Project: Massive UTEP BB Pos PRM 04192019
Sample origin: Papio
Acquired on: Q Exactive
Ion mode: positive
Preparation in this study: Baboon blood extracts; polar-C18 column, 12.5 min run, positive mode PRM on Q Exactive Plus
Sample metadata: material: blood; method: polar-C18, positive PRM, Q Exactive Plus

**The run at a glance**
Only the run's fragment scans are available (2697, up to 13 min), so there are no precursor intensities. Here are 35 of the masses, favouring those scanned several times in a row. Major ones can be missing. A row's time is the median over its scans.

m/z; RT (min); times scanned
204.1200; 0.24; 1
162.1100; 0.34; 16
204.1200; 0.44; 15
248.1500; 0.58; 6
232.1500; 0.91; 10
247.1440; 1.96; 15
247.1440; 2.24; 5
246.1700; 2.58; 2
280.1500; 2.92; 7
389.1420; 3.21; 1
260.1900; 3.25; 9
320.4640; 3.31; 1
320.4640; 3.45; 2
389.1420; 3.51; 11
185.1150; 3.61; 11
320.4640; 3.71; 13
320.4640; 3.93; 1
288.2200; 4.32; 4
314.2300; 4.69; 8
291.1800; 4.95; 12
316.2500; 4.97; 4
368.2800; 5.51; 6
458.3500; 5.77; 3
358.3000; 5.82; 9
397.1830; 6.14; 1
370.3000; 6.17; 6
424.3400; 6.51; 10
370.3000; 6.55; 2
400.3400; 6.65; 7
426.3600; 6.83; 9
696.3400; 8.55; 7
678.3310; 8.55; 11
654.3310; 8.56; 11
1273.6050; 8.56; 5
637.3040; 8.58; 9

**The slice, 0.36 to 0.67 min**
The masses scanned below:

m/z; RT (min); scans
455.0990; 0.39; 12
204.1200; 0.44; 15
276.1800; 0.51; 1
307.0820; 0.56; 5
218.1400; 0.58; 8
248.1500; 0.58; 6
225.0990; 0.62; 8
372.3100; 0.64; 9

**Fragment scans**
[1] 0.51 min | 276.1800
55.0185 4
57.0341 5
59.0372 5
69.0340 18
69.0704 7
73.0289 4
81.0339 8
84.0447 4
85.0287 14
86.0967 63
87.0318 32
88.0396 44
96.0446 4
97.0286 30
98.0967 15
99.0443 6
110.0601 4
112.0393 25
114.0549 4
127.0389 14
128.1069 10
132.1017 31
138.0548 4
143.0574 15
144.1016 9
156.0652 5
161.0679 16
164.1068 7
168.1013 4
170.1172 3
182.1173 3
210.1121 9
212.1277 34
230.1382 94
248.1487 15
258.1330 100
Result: Reads as inorganic or metal-containing ion. A better scan would help confirm this. Estimated probability 0.78.

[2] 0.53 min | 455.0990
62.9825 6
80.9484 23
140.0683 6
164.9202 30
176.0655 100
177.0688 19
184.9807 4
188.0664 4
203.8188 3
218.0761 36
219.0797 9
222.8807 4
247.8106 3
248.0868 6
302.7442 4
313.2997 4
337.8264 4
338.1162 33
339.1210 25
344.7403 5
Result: Reads as inorganic or metal-containing ion. A better scan would help confirm this. Estimated probability 0.78.

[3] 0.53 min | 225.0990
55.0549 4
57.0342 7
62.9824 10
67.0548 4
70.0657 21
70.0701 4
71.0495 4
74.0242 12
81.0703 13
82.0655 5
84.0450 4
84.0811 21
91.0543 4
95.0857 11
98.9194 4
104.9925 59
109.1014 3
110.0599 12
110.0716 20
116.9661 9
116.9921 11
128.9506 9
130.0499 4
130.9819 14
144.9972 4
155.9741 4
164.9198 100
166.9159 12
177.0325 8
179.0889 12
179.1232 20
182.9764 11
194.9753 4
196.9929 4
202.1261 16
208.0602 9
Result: Reads as inorganic or metal-containing ion. A better scan would help confirm this. Estimated probability 0.78.

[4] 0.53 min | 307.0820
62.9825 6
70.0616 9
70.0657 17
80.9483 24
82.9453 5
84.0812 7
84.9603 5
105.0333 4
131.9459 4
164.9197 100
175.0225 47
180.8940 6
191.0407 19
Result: By mass alone: 84.0812 C5H10N+, 70.0657 C4H8N+. Often a marker: 70.0657 (proline immonium); isomers are possible.

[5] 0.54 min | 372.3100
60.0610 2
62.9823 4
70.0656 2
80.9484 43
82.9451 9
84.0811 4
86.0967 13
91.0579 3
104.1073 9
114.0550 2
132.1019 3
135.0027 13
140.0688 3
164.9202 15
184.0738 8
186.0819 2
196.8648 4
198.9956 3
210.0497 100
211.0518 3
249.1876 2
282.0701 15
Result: The ion is C21H42NO4+. A better scan would help confirm this. Some main peaks are unassigned, so the spectrum may be mixed.

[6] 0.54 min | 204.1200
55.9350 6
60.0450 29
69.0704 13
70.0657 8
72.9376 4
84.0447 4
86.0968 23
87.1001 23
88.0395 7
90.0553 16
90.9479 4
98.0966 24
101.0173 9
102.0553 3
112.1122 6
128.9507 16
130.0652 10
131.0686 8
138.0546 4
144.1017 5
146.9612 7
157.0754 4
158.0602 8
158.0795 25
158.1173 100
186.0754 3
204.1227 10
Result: Reads as inorganic or metal-containing ion. A better scan would help confirm this. Estimated probability 0.78.

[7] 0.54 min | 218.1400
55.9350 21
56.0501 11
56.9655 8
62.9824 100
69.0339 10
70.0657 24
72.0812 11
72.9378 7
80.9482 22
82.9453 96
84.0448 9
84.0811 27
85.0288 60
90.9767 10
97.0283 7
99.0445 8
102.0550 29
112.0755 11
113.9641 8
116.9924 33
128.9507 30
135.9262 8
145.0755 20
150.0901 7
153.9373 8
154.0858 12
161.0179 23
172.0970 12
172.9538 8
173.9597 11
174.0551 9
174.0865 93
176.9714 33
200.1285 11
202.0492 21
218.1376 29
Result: The ion is C10H20NO4+. A better scan would help confirm this.

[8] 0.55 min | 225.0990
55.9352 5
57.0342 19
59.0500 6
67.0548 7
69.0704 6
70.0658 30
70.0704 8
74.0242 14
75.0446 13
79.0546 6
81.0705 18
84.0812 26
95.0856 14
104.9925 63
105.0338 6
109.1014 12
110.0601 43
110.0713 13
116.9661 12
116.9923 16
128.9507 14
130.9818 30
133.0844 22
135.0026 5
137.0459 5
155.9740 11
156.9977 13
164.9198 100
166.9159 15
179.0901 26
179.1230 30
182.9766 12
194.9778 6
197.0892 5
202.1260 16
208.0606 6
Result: Reads as inorganic or metal-containing ion. A better scan would help confirm this. Estimated probability 0.78.

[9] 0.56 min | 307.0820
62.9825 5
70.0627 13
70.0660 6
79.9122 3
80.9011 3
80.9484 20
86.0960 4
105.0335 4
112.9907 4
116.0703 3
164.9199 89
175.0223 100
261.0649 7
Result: Ion formula probably C15H15O7+. This spectrum alone may not be enough to confirm it.

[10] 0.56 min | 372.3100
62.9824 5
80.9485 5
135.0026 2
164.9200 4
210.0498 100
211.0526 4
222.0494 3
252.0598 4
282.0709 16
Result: The ion is C21H42NO4+. A better scan would help confirm this. Some main peaks are unassigned, so the spectrum may be mixed.

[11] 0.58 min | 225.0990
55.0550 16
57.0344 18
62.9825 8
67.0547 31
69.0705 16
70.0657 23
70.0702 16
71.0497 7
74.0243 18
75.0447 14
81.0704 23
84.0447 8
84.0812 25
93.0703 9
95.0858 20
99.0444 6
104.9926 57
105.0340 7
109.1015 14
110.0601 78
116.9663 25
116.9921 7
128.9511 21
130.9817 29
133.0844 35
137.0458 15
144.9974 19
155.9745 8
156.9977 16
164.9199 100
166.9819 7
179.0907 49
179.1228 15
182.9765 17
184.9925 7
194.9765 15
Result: Reads as inorganic or metal-containing ion. A better scan would help confirm this. Estimated probability 0.78.

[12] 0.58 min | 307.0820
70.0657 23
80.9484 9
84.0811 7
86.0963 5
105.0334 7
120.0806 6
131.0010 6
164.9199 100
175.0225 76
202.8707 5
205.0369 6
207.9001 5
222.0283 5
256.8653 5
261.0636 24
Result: By mass alone: 84.0811 C5H10N+, 70.0657 C4H8N+. Often a marker: 70.0657 (proline immonium); isomers are possible.

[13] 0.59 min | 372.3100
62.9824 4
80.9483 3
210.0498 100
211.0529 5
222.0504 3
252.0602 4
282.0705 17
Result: Ion formula probably C21H42NO4+. A better scan would help confirm this. Some main peaks are unassigned, so the spectrum may be mixed.

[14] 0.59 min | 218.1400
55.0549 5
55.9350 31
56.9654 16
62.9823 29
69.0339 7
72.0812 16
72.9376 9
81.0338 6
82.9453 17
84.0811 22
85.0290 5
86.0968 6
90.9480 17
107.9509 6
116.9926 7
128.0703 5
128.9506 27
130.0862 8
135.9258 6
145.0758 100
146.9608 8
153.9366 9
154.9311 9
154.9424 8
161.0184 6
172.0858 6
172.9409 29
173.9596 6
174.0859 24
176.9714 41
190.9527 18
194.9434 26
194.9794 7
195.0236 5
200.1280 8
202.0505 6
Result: Ion formula probably C10H20NO4+. Some main peaks are unassigned, so the spectrum may be mixed.

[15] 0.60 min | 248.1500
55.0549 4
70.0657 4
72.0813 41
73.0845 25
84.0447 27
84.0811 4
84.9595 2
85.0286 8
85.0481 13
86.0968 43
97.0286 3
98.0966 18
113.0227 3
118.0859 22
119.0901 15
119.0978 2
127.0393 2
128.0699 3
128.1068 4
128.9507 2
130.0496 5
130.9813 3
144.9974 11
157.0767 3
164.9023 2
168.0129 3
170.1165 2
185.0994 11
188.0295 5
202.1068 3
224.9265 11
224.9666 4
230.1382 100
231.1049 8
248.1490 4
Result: Ion formula probably C11H22NO5+. A better scan would help confirm this. Estimated probability 0.81.
Assigned peaks: 248.1490 C11H22NO5+ precursor | 230.1382 C11H20NO4+ (H2O lost) | 130.0496 C5H8NO3+ | 118.0859 C5H12NO2+ | 98.0966 C6H12N+ | 86.0968 C5H12N+ | 85.0286 C4H5O2+ | 84.0811 C5H10N+ | 84.0447 C4H6NO+ | 72.0813 C4H10N+ | 55.0549 C4H7+

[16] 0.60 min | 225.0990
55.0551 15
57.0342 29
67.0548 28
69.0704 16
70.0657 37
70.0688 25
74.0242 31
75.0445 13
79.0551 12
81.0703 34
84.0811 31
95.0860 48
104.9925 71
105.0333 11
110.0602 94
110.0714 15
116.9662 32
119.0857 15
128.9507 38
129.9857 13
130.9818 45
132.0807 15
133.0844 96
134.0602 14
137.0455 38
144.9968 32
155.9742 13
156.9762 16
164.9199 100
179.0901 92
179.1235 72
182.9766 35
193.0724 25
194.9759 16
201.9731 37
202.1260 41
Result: Reads as inorganic or metal-containing ion. A better scan would help confirm this. Estimated probability 0.78.

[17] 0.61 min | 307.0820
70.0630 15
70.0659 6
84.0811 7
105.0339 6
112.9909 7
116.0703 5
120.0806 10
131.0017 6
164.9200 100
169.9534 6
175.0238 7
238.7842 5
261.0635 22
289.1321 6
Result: Ion formula probably C15H15O7+. This spectrum alone may not be enough to confirm it. Some main peaks are unassigned, so the spectrum may be mixed.

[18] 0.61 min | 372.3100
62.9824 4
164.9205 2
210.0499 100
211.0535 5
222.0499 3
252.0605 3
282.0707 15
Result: Ion formula probably C21H42NO4+. A better scan would help confirm this. Some main peaks are unassigned, so the spectrum may be mixed.

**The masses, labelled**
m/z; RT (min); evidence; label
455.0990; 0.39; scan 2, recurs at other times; probably an inorganic or metal-containing ion (perhaps background, or a peak's tail)
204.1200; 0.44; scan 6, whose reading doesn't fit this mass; unknown
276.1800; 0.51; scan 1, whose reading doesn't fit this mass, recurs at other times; unknown (perhaps background, or a peak's tail)
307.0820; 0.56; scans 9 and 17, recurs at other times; tentatively C15H15O7+ (perhaps background, or a peak's tail)
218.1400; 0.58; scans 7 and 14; probably C10H20NO4+
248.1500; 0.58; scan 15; tentatively C11H22NO5+
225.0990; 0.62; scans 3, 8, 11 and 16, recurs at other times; probably an inorganic or metal-containing ion (perhaps background, or a peak's tail)
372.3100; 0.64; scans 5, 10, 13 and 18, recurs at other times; probably C21H42NO4+ (the spectrum may be mixed) (perhaps background, or a peak's tail)